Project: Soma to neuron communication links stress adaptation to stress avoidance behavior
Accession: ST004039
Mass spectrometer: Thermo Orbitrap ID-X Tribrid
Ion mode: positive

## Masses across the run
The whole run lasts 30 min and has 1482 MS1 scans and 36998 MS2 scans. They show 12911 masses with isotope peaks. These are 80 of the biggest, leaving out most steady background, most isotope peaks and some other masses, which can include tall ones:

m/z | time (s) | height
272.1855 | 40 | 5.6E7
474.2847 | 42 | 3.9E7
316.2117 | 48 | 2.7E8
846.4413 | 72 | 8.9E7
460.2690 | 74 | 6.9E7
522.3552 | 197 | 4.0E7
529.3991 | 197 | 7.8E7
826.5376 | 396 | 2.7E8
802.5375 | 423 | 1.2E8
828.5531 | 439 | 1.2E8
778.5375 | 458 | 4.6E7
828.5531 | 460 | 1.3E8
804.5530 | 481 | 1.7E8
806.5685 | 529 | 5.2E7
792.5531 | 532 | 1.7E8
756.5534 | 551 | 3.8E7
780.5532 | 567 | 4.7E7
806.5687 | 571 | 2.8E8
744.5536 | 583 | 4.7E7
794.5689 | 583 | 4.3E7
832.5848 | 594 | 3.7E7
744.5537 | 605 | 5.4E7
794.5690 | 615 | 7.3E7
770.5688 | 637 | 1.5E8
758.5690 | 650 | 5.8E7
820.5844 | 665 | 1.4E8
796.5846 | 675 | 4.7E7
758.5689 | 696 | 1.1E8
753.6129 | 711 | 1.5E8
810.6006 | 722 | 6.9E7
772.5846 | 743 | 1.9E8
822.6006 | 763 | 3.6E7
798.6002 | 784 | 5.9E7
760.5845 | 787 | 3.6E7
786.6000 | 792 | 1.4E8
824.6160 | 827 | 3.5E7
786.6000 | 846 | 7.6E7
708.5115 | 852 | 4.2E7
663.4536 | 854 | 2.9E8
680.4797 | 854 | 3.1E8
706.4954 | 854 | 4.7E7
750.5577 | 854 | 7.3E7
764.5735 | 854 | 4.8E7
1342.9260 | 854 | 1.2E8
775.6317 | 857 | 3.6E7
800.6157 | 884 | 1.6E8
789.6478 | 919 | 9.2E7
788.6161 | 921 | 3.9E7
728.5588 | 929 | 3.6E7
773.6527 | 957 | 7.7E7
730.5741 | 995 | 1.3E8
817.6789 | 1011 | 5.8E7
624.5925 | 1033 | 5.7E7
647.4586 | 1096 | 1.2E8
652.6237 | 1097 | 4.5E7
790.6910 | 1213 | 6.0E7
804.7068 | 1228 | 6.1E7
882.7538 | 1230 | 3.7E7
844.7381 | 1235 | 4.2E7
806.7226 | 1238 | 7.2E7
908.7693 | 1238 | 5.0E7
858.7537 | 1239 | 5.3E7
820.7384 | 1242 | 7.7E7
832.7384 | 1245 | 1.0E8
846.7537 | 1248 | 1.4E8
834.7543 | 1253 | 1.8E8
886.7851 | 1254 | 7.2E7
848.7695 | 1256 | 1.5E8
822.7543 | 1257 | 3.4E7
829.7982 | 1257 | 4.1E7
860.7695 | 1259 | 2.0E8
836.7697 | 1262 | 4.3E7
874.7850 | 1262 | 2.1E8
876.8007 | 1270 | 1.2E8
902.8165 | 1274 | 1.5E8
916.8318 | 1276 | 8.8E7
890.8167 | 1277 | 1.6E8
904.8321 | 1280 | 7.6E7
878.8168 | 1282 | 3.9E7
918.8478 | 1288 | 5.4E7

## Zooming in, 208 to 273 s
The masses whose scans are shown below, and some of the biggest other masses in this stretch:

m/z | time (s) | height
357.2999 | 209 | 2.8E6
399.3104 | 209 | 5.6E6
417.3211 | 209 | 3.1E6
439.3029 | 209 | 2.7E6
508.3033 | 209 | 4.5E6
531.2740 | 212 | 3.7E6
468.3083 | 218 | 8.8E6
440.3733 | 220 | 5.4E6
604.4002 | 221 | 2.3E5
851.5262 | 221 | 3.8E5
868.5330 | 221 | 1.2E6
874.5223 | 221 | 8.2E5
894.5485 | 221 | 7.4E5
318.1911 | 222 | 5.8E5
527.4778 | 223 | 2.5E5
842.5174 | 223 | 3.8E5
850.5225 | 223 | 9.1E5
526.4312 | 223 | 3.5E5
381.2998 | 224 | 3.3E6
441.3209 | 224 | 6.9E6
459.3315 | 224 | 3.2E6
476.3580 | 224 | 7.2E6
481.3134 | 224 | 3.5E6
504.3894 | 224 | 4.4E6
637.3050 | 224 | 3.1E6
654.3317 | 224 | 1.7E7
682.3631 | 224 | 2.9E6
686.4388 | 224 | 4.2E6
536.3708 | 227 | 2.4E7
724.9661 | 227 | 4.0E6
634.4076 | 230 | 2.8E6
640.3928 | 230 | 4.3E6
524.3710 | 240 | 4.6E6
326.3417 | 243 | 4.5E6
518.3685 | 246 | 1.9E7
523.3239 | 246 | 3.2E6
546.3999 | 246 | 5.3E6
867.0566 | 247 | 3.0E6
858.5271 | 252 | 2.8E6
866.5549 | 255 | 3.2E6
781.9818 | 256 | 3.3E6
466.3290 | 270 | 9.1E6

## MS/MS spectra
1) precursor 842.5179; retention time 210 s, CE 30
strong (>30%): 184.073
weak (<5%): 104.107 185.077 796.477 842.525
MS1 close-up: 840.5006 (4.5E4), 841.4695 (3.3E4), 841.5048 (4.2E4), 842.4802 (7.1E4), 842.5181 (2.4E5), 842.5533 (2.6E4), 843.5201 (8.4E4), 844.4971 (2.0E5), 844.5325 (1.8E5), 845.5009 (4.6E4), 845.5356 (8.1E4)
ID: Ion formula probably C44H77NO12P+. Confidence 0.58.
Ranked candidates for C44H76NO12P [M+H]+:
CCCCCC(O)C=CC1C(O)CC(O)C1CC=CCC(=O)OCC(COP(=O)([O-])OCC[N+](C)(C)C)OC(=O)CCCCCCCCc1oc(CCC)c(C)c1C 0.13
CCCCCC(O)C=CC1C(O)CC(O)C1CC=CCC(=O)OC(COC(=O)CCCCCCCCc1oc(CCC)c(C)c1C)COP(=O)([O-])OCC[N+](C)(C)C 0.11
other 0.76
Peak assignments:
184.073: C5H15NO4P+
842.525: precursor

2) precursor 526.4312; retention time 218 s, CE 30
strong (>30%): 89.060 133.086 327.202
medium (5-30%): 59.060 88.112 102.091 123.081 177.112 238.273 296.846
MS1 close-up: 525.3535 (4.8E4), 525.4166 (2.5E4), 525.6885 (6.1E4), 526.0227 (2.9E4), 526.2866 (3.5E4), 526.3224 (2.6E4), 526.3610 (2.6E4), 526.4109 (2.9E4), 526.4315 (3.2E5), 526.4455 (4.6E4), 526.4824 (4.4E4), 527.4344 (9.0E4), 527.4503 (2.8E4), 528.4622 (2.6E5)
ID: Composition C27H60NO8+; not identified further. Confidence 0.99. Class: Organooxygen compounds.

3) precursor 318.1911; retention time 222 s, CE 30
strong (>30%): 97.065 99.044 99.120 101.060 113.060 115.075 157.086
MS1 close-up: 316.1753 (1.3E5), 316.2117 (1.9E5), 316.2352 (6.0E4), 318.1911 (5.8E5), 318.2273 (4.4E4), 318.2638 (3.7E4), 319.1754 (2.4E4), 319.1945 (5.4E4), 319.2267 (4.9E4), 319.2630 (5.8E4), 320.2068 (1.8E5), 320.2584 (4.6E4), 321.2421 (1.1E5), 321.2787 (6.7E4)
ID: C15H28NO6+; most likely C15H24O6 as [M+NH4]+. No structure assigned. Confidence 0.90.
Peak assignments:
97.065: C6H9O+
99.044: C5H7O2+
101.060: C5H9O2+
113.060: C6H9O2+
115.075: C6H11O2+
157.086: C8H13O3+

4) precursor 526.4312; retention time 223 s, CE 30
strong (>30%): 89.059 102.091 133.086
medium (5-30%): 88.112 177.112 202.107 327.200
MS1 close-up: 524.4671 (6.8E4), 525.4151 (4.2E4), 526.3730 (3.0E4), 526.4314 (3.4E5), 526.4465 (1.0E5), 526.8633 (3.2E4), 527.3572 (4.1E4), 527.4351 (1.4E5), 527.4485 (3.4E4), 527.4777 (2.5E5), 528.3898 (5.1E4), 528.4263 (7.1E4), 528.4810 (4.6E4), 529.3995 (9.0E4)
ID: Composition C27H60NO8+; not identified further. Confidence 0.99.
Peak assignments:
202.107: C9H16NO4+
327.200: C14H31O8+

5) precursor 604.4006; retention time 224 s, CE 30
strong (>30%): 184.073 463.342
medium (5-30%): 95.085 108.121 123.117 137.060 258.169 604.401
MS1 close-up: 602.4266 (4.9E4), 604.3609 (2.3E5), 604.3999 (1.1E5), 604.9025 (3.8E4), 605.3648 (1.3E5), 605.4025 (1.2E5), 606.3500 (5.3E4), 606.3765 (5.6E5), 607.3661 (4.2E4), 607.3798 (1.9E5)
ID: Small ions: 137.060 C8H9O2+, 123.117 C9H15+, 95.085 C7H11+. No confident formula. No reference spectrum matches. The spectrum may be mixed.

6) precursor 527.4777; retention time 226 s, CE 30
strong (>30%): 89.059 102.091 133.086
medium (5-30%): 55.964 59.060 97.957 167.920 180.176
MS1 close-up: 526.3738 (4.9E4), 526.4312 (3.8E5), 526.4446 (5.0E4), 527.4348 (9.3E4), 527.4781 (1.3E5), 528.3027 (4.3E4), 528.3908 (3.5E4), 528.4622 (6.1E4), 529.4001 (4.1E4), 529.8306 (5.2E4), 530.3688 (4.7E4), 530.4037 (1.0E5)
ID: Small ions: 133.086 C6H13O3+, 102.091 C5H12NO+, 89.059 C4H9O2+, 59.060 C2H7N2+. Commonly read as 133.086 (polyethylene glycol unit), 89.059 (polyethylene glycol unit), though other structures fit. No confident formula. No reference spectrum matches.

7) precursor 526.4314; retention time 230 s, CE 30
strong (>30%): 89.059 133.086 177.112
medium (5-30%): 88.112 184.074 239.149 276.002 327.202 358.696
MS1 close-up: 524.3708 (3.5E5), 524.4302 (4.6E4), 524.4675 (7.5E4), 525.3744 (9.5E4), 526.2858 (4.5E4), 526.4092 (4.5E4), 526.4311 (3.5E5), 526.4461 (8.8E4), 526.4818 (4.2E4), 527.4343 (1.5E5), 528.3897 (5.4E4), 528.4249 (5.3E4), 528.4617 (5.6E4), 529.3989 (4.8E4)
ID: C27H60NO8+; most likely C27H56O8 as [M+NH4]+. No structure assigned. Confidence 0.96. Class: Organooxygen compounds.
Ranked candidates for C27H56O8 [M+NH4]+:
CCCCCCCCCCCCCOCCOCCOCCOCCOCCOCCOCCO 0.19
CCCCCCCCCCCC(C)OCCOCCOCCOCCOCCOCCOCCO (in silico) 0.10
other 0.71
Peak assignments:
239.149: C10H23O6+

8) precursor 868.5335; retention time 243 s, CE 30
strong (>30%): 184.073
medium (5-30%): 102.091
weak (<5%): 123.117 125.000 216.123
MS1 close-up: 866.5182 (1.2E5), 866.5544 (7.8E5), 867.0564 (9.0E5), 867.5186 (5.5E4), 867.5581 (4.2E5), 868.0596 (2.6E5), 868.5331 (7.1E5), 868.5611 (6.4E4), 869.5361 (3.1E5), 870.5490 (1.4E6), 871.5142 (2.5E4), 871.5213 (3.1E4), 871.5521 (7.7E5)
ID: Ion formula probably C46H79NO12P+. Confidence 0.69.
Peak assignments:
102.091: C5H12NO+
184.073: C5H15NO4P+

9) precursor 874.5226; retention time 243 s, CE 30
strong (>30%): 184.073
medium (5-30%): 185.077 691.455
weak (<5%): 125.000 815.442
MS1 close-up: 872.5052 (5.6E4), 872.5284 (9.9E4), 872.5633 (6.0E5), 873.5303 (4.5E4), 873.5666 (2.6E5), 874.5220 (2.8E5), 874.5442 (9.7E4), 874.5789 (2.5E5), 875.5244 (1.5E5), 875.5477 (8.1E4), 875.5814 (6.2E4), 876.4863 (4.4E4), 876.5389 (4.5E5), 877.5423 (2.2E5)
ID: Ion formula probably C46H78NNaO11P+. Another ion of the same compound would help confirm this. Confidence 0.70. The spectrum may be mixed.

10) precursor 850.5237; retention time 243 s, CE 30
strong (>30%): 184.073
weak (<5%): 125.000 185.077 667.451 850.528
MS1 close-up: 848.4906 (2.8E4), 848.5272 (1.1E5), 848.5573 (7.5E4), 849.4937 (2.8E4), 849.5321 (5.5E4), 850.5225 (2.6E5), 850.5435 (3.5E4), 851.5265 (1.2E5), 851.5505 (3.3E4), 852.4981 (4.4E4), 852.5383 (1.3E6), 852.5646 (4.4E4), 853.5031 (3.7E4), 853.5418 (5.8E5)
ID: Ion formula probably C46H77NO11P+. Confidence 0.82.
Peak assignments:
184.073: C5H15NO4P+
850.528: precursor

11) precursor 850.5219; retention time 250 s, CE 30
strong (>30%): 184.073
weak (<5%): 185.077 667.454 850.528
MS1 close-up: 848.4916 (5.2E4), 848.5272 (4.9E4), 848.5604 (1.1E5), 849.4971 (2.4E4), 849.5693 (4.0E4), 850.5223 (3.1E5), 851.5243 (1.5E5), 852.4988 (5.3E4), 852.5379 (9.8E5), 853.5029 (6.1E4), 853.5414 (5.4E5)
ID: Ion formula probably C46H77NO11P+. Confidence 0.82.
Peak assignments:
184.073: C5H15NO4P+
850.528: precursor

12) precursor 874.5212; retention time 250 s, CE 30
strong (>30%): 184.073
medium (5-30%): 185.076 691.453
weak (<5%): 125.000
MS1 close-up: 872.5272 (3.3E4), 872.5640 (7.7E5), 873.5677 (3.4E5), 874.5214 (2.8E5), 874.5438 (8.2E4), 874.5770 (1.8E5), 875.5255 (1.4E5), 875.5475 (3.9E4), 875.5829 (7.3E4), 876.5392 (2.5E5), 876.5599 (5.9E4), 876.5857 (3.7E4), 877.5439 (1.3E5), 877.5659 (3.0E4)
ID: Ion formula probably C46H78NNaO11P+. Confidence 0.78. Class: Glycerophospholipids. Another ion of the same compound would help confirm this.

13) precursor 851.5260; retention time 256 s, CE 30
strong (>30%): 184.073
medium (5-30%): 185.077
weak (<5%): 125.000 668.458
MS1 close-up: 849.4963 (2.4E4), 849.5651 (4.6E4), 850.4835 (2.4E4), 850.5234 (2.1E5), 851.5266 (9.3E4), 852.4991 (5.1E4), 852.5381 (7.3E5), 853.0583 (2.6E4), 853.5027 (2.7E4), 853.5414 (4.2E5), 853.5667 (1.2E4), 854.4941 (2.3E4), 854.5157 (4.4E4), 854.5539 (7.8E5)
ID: Ion formula probably C46H77NO11P+. What was isolated is the M+1 isotope of that ion. Confidence 0.81.

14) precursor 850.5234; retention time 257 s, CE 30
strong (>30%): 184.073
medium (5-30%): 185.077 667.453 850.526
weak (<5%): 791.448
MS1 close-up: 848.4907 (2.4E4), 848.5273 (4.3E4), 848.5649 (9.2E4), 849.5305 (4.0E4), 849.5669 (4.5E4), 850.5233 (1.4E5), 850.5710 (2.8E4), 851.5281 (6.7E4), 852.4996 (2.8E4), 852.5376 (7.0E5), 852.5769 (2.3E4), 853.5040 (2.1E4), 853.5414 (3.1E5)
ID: Ion formula probably C46H77NO11P+. Confidence 0.82.
Peak assignments:
184.073: C5H15NO4P+
667.453: C34H68O10P+
850.526: precursor

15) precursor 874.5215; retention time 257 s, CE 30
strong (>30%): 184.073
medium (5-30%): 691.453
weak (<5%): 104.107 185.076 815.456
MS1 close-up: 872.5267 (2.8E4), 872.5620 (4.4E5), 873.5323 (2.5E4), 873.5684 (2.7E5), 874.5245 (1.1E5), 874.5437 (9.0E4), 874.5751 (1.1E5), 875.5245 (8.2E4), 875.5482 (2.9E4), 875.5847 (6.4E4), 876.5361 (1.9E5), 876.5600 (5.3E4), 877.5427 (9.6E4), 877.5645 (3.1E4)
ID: Ion formula probably C46H78NNaO11P+. Another ion of the same compound would help confirm this. Confidence 0.70. The spectrum may be mixed.

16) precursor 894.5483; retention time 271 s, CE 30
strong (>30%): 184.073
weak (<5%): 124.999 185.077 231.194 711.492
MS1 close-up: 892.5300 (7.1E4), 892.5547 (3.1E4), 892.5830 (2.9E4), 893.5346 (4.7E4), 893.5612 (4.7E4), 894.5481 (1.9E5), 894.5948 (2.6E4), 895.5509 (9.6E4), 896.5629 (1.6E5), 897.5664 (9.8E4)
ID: C48H81NO12P+; most likely C48H80NO12P as [M+H]+. No structure assigned. A better scan would help confirm this. Confidence 0.70.
Peak assignments:
184.073: C5H15NO4P+

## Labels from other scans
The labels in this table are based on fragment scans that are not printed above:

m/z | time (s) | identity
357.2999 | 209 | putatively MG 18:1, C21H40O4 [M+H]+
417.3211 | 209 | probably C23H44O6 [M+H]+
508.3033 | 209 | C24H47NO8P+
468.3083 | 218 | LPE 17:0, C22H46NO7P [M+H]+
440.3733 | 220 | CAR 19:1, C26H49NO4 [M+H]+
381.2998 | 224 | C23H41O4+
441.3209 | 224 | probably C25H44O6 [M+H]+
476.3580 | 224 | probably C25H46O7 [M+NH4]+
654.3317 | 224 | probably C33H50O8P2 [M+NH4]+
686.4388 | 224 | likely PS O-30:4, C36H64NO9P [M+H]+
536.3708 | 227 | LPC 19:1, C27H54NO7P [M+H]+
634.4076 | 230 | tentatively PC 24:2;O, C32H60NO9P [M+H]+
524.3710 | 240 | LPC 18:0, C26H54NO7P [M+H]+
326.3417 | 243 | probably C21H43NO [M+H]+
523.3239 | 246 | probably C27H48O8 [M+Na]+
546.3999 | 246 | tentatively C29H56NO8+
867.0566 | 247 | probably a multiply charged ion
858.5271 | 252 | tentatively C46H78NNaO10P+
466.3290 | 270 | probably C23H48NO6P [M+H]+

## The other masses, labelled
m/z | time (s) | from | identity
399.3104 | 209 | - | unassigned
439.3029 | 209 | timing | probably [M+Na]+ of the molecule that gives 417.3211 (C23H44O6)
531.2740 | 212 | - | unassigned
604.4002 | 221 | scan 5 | unassigned
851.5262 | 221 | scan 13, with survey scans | probably an isotope peak of 850.5225
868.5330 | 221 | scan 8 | tentatively C46H79NO12P+
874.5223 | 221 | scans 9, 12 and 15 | tentatively C46H78NNaO11P+ (the spectrum may be mixed)
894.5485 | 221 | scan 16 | probably C48H80NO12P [M+H]+
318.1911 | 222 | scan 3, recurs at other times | probably C15H24O6 [M+NH4]+ (perhaps background, or a peak's tail)
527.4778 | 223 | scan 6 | unassigned
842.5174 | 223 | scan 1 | tentatively C44H77NO12P+
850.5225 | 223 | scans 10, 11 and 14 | tentatively C46H77NO11P+
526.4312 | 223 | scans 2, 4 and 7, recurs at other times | probably C27H56O8 [M+NH4]+ (perhaps background, or a peak's tail)
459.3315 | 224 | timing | probably [M+H]+ of the molecule that gives 476.3580 (C25H46O7)
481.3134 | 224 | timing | probably [M+Na]+ of the molecule that gives 476.3580 (C25H46O7)
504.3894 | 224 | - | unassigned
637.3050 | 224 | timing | probably [M+H]+ of the molecule that gives 654.3317 (C33H50O8P2)
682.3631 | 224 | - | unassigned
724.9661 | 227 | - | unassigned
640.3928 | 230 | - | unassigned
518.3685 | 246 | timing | probably [M+NH4]+ of the molecule that gives 523.3239 (C27H48O8)
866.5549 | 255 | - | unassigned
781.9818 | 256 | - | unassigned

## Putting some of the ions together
- At 209 s, 2 masses probably come from one molecule, C23H44O6: 417.3211 [M+H]+ and 439.3029 [M+Na]+.
- At 224 s, 2 masses probably come from one molecule, C33H50O8P2: 654.3317 [M+NH4]+ and 637.3050 [M+H]+.
- At 224 s, 3 masses probably come from one molecule, C25H46O7: 476.3580 [M+NH4]+, 459.3315 [M+H]+ and 481.3134 [M+Na]+.
- At 246 s, 2 masses probably come from one molecule, C27H48O8: 523.3239 [M+Na]+ and 518.3685 [M+NH4]+.